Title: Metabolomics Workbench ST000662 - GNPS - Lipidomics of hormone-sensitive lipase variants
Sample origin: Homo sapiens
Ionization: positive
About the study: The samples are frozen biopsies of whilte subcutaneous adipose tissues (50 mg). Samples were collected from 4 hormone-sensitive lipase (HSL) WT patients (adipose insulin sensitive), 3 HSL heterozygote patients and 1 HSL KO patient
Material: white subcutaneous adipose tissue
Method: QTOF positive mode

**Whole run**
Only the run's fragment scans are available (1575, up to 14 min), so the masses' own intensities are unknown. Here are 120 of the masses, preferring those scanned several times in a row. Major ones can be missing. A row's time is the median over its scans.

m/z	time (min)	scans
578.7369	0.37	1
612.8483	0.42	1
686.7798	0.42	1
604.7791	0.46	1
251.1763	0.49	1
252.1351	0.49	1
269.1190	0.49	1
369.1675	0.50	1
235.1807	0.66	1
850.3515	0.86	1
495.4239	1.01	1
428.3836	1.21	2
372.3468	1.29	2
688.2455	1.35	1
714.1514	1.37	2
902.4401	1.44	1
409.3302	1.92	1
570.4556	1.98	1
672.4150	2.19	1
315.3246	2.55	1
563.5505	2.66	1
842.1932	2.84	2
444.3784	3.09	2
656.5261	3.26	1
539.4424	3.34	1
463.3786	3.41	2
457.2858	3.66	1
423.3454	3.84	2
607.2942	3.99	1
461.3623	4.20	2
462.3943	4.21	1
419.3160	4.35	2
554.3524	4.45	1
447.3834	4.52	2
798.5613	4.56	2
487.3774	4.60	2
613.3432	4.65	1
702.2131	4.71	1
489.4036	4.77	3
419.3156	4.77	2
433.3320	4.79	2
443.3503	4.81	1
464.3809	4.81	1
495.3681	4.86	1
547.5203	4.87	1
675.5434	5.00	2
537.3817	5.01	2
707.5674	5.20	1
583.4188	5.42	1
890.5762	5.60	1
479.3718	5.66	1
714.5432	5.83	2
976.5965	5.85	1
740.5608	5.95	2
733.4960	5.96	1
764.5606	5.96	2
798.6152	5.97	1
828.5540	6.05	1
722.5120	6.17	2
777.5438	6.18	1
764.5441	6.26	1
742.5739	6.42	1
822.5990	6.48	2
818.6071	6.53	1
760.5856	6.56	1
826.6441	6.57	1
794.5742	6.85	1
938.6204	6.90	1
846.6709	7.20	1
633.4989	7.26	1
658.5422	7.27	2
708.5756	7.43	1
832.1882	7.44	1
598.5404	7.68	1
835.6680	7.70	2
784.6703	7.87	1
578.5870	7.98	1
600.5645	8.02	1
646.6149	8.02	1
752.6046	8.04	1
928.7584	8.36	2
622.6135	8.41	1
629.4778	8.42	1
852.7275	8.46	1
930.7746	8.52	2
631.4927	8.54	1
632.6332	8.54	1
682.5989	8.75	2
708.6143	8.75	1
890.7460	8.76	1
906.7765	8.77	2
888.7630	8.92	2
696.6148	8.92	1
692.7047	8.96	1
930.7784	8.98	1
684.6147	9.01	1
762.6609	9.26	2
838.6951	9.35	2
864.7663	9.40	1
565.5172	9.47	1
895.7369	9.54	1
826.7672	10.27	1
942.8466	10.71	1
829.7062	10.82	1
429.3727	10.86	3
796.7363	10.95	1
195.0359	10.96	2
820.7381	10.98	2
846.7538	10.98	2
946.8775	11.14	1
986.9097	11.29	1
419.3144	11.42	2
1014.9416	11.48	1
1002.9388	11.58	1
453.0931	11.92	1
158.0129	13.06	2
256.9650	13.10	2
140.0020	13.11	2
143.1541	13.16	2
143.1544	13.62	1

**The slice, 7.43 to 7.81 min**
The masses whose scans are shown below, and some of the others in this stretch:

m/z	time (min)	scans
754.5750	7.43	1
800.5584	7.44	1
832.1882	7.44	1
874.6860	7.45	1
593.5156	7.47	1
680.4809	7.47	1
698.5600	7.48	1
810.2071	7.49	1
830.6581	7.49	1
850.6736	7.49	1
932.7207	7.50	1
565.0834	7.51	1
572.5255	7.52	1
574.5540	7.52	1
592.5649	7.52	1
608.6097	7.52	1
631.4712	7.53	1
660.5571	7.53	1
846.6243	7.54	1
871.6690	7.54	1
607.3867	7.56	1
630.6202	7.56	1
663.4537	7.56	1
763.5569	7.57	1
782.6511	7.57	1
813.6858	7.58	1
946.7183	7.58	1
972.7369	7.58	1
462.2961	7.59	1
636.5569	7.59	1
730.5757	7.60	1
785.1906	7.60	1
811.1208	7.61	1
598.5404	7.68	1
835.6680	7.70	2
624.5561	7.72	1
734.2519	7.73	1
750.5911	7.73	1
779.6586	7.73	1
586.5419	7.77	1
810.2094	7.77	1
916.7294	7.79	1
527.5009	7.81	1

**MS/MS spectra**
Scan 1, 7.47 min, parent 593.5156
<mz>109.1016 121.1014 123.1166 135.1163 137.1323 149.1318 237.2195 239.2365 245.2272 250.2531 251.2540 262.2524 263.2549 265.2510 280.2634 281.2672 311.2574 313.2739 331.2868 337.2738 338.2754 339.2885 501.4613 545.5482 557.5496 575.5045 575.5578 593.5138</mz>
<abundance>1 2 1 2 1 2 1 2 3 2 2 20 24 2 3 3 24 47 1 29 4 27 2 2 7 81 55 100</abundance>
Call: Likely formula C37H68O5 ([M+H]+, ion C37H69O5+). Class: Glycerolipids.
Peak formulas, by exact mass: 245.2272 C18H29+; 311.2574 C19H35O3+; 313.2739 C19H37O3+; 337.2738 C21H37O3+; 339.2885 C21H39O3+; 575.5045 C37H67O4+ (loss of H2O); 593.5138 C37H69O5+ precursor

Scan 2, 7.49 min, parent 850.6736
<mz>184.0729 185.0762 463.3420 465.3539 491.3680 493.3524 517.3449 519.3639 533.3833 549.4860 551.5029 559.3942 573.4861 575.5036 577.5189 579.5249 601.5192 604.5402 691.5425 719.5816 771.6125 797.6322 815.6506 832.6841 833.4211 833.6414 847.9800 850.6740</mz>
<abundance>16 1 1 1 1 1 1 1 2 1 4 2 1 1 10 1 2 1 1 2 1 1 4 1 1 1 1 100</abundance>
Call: ether phosphatidylcholine; PC O-42:5; C50H92NO7P; [M+H]+.
Peak formulas, by exact mass: 184.0729 C5H15NO4P+; 465.3539 C35H45+; 491.3680 C30H52O3P+; 519.3639 C31H52O4P+; 549.4860 C35H65O4+; 551.5029 C35H67O4+; 575.5036 C37H67O4+; 577.5189 C37H69O4+; 601.5192 C39H69O4+; 815.6506 C50H90NO5P+•; 833.6414 C50H90O7P+ (loss of NH3); 850.6740 C50H93NO7P+ precursor

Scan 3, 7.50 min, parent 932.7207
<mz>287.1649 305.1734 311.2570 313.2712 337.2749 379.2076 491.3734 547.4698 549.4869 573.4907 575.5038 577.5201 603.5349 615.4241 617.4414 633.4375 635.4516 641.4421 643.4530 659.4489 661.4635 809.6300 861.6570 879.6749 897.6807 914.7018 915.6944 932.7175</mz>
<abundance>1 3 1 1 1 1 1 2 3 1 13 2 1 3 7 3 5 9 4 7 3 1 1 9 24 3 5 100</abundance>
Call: Losses from the precursor: NH3 to 915.6944, H2O + NH3 to 897.6807.

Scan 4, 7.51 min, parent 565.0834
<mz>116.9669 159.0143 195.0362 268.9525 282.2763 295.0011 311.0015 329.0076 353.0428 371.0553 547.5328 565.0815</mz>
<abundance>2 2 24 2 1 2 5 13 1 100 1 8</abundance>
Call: Ranked ion formulas (unconfirmed): C16H27N2O16P2+, score 0.19; C27H22N2O8PS+, score 0.11.

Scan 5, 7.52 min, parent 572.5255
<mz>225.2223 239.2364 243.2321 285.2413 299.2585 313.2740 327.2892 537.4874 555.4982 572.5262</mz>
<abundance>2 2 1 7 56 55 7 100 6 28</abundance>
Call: [M+NH4]+ of DG 15:0_16:0, C34H66O5 (rule-based lipid annotation).
Peak formulas, by exact mass: 285.2413 C17H33O3+; 299.2585 C18H35O3+; 313.2740 C19H37O3+; 327.2892 C20H39O3+; 537.4874 C34H65O4+ (loss of H2O + NH3); 555.4982 C34H67O5+ (loss of NH3); 572.5262 C34H70NO5+ precursor

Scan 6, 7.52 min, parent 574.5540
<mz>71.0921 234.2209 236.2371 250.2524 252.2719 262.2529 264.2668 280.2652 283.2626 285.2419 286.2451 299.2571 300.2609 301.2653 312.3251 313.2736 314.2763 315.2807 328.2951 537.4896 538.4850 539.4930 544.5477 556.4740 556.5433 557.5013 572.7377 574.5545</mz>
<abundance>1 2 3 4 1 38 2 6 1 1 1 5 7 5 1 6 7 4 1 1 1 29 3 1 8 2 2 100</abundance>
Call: Tentative composition C38H72NO2+.

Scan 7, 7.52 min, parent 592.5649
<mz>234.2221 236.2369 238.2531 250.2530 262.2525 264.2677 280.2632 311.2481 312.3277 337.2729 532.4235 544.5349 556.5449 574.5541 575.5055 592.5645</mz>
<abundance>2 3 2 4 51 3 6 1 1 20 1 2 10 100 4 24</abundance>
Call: A weak lead: Cer 38:2;O2, C38H73NO3, [M+H]+.
Peak formulas, by exact mass: 262.2525 C18H32N+; 280.2632 C18H34NO+; 337.2729 C21H37O3+; 556.5449 C38H70NO+ (loss of 2 H2O); 574.5541 C38H72NO2+ (loss of H2O); 592.5645 C38H74NO3+ precursor

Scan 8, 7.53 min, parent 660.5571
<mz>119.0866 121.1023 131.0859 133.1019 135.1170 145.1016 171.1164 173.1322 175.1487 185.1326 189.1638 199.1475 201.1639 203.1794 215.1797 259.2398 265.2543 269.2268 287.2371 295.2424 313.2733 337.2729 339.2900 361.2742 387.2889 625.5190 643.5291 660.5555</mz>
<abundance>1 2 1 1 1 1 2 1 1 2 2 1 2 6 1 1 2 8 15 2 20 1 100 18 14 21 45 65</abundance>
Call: Level 3: DG 38:5 | C41H70O5 | [M+NH4]+.
Peak formulas, by exact mass: 203.1794 C15H23+; 269.2268 C20H29+; 287.2371 C20H31O+; 313.2733 C19H37O3+; 339.2900 C21H39O3+; 361.2742 C23H37O3+; 387.2889 C25H39O3+; 625.5190 C41H69O4+ (loss of H2O + NH3); 643.5291 C41H71O5+ (loss of NH3); 660.5555 C41H74NO5+ precursor

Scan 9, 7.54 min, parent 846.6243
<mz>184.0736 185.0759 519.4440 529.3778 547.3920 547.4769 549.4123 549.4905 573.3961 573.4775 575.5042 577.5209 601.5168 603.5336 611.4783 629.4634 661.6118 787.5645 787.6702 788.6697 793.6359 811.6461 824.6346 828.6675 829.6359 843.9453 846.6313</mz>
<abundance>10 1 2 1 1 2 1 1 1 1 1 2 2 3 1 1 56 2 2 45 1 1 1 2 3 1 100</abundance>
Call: Level 3: PS 40:1 | C46H88NO10P | [M+H]+. Only the total of carbons and double bonds is known.
Peak formulas, by exact mass: 577.5209 C37H69O4+; 601.5168 C39H69O4+; 603.5336 C39H71O4+; 661.6118 C43H81O4+; 846.6313 C46H89NO10P+ precursor

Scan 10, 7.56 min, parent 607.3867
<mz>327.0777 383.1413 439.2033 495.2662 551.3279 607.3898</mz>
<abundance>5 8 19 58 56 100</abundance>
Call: Likely formula C38H55O4P ([M+H]+, ion C38H56O4P+).
Peak formulas, by exact mass: 327.0777 C18H16O4P+; 383.1413 C22H24O4P+; 439.2033 C26H32O4P+; 495.2662 C30H40O4P+; 551.3279 C34H48O4P+ (loss of C4H8); 607.3898 C38H56O4P+ precursor
Ranked candidates for C38H55O4P [M+H]+: 0.16 CC(C)(C)c1ccc(OP(=O)(Oc2ccc(C(C)(C)C)cc2C(C)(C)C)Oc2ccc(C(C)(C)C)cc2C(C)(C)C)cc1 (in silico); 0.04 (2-tert-butylphenyl) bis(2,4-ditert-butylphenyl) phosphate, CC(C)(C)c1ccc(OP(=O)(Oc2ccccc2C(C)(C)C)Oc2ccc(C(C)(C)C)cc2C(C)(C)C)c(C(C)(C)C)c1; 0.80 not listed

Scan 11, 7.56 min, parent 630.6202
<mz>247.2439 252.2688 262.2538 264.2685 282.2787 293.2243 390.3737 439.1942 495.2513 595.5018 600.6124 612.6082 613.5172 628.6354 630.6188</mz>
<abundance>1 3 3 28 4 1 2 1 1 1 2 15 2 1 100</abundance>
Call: Composition C42H80NO2+; not identified further. Class: Sphingolipids.
Peak formulas, by exact mass: 252.2688 C17H34N+; 262.2538 C18H32N+; 264.2685 C18H34N+; 282.2787 C18H36NO+; 390.3737 C26H48NO+; 600.6124 C41H78NO+ (loss of CH2O); 612.6082 C42H78NO+ (loss of H2O); 630.6188 C42H80NO2+ precursor

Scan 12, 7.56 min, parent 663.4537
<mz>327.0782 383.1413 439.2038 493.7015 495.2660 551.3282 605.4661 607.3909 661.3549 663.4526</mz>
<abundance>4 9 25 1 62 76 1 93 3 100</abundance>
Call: Putatively Tris(2,4-di-tert-butylphenyl)phosphate (C42H63O4P, [M+H]+): CC(C)(C)c1ccc(OP(=O)(Oc2ccc(C(C)(C)C)cc2C(C)(C)C)Oc2ccc(C(C)(C)C)cc2C(C)(C)C)c(C(C)(C)C)c1. (Organic acids and derivatives > Organic phosphoric acids and derivatives).
Peak formulas, by exact mass: 383.1413 C22H24O4P+; 439.2038 C26H32O4P+; 495.2660 C30H40O4P+; 551.3282 C34H48O4P+; 607.3909 C38H56O4P+ (loss of C4H8); 663.4526 C42H64O4P+ precursor

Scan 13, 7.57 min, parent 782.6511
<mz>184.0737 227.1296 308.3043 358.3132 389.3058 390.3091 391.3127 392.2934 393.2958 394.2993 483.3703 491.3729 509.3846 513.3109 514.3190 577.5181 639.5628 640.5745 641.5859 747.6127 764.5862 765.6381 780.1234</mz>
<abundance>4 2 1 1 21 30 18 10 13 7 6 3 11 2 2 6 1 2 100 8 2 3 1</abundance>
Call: Composition C46H88NO8+; not identified further.
Peak formulas, by exact mass: 389.3058 C25H41O3+; 392.2934 C27H38NO+; 483.3703 C28H51O6+; 509.3846 C30H53O6+; 577.5181 C37H69O4+; 641.5859 C43H77O3+; 747.6127 C46H83O7+ (loss of H2O + NH3)

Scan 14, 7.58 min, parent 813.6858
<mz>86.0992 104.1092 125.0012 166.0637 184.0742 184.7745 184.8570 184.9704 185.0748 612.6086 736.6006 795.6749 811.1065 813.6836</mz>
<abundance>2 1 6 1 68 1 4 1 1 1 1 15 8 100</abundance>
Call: [M+H]+ of SM 42:2;O2, C47H93N2O6P (rule-based lipid annotation). Sum composition; the individual chains are not resolved.
Peak formulas, by exact mass: 184.0742 C5H15NO4P+; 795.6749 C47H92N2O5P+ (loss of H2O); 813.6836 C47H94N2O6P+ precursor

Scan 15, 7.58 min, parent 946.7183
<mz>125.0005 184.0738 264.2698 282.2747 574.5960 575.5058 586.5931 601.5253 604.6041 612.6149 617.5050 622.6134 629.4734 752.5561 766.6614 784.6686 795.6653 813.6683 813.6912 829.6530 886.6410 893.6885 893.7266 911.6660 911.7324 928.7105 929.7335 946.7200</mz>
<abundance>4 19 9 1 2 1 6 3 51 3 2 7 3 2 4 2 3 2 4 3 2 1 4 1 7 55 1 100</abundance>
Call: C52H99NO13, [M+H]+: Hex2Cer 18:1;O2/22:0 or an isomer (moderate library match). Double-bond positions are not determined. (dihexosylceramide).
Peak formulas, by exact mass: 264.2698 C18H34N+; 574.5960 C39H76NO+; 586.5931 C40H76NO+; 604.6041 C40H78NO2+; 622.6134 C40H80NO3+; 766.6614 C46H88NO7+; 928.7105 C52H98NO12+ (loss of H2O); 946.7200 C52H100NO13+ precursor

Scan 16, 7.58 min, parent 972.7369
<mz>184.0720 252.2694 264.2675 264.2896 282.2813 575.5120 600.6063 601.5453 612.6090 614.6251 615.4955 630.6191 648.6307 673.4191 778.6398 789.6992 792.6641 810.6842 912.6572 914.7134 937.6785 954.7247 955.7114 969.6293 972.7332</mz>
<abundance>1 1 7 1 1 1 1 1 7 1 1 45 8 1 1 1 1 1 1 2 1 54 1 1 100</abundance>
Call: A weak lead: Hex2Cer 42:2;O2, C54H101NO13, [M+H]+.
Peak formulas, by exact mass: 264.2675 C18H34N+; 612.6090 C42H78NO+; 630.6191 C42H80NO2+; 648.6307 C42H82NO3+; 954.7247 C54H100NO12+ (loss of H2O); 972.7332 C54H102NO13+ precursor

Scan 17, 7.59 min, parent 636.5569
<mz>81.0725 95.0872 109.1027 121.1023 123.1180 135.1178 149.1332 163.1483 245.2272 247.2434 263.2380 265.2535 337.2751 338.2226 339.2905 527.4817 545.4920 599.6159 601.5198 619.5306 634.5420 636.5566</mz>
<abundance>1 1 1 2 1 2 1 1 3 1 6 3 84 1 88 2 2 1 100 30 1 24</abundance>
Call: diacylglycerol; DG 18:1_18:2; C39H70O5; [M+NH4]+.
Peak formulas, by exact mass: 263.2380 C18H31O+; 337.2751 C21H37O3+; 339.2905 C21H39O3+; 601.5198 C39H69O4+ (loss of H2O + NH3); 619.5306 C39H71O5+ (loss of NH3); 636.5566 C39H74NO5+ precursor

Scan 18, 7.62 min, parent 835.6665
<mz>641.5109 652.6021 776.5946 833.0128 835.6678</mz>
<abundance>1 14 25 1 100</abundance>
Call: Likely the lipid SM 42:2;O2 (C47H93N2O6P, [M+Na]+).
Peak formulas, by exact mass: 776.5946 C44H84NNaO6P+ (loss of C3H9N); 835.6678 C47H93N2NaO6P+ precursor

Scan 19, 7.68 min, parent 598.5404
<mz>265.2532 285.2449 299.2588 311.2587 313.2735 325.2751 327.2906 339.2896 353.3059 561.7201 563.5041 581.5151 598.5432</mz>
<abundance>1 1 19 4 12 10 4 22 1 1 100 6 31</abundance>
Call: DG 33:1, C36H68O5, [M+NH4]+; diacylglycerol by its class-specific fragments. Only the total of carbons and double bonds is known.
Peak formulas, by exact mass: 299.2588 C18H35O3+; 313.2735 C19H37O3+; 325.2751 C20H37O3+; 339.2896 C21H39O3+; 563.5041 C36H67O4+ (loss of H2O + NH3); 581.5151 C36H69O5+ (loss of NH3); 598.5432 C36H72NO5+ precursor

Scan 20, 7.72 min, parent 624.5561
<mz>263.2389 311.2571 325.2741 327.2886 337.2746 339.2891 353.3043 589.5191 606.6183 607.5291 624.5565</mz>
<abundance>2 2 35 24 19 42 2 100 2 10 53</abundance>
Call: DG 35:2, C38H70O5, [M+NH4]+; diacylglycerol by its class-specific fragments.
Peak formulas, by exact mass: 325.2741 C20H37O3+; 327.2886 C20H39O3+; 337.2746 C21H37O3+; 339.2891 C21H39O3+; 589.5191 C38H69O4+ (loss of H2O + NH3); 607.5291 C38H71O5+ (loss of NH3); 624.5565 C38H74NO5+ precursor

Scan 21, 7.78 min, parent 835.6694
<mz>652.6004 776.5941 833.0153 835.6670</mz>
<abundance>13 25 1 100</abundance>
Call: Likely the lipid SM 42:2;O2 (C47H93N2O6P, [M+Na]+).
Peak formulas, by exact mass: 776.5941 C44H84NNaO6P+ (loss of C3H9N); 835.6670 C47H93N2NaO6P+ precursor

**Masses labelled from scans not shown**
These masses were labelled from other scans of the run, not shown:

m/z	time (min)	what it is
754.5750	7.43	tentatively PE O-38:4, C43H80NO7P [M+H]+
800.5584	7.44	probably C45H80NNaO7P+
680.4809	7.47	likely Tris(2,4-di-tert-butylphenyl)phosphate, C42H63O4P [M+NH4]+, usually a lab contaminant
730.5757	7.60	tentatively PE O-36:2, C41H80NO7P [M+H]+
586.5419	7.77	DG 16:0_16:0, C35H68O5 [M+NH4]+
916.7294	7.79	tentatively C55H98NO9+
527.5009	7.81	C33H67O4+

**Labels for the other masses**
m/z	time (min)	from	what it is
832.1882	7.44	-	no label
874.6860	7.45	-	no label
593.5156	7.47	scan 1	probably C37H68O5 [M+H]+
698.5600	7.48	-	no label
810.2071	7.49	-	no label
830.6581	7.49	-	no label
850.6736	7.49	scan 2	PC O-42:5, C50H92NO7P [M+H]+
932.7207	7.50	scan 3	no label
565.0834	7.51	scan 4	no label
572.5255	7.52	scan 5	DG 15:0_16:0, C34H66O5 [M+NH4]+
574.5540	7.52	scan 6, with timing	probably [M+H-H2O]+ of the molecule that gives 592.5649 (tentatively Cer 38:2;O2)
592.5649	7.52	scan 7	tentatively Cer 38:2;O2, C38H73NO3 [M+H]+
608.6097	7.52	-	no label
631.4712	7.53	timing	probably [M+K]+ of the molecule that gives 593.5156 (C37H68O5)
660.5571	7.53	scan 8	DG 38:5, C41H70O5 [M+NH4]+
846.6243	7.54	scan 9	PS 40:1, C46H88NO10P [M+H]+
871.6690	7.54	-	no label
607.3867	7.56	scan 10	probably C38H55O4P [M+H]+
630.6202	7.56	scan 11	C42H80NO2+
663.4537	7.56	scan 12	putatively Tris(2,4-di-tert-butylphenyl)phosphate, C42H63O4P [M+H]+, usually a lab contaminant
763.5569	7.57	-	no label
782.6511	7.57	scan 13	C46H88NO8+
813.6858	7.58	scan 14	SM 42:2;O2, C47H93N2O6P [M+H]+
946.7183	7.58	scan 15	tentatively Hex2Cer 18:1;O2/22:0 or an isomer, C52H99NO13 [M+H]+
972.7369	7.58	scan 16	tentatively Hex2Cer 42:2;O2, C54H101NO13 [M+H]+
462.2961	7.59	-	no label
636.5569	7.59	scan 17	DG 18:1_18:2, C39H70O5 [M+NH4]+
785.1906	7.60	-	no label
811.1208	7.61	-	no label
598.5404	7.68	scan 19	DG 33:1, C36H68O5 [M+NH4]+
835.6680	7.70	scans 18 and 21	likely SM 42:2;O2, C47H93N2O6P [M+Na]+
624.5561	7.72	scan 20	DG 35:2, C38H70O5 [M+NH4]+
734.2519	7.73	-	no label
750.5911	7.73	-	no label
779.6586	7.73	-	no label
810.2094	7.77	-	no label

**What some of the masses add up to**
- At 7.47 min, 2 masses probably come from one molecule, C37H68O5: 593.5156 [M+H]+ and 631.4712 [M+K]+.
- At 7.52 min, 2 masses probably come from one molecule, tentatively Cer 38:2;O2 (C38H73NO3): 592.5649 [M+H]+ and 574.5540 [M+H-H2O]+.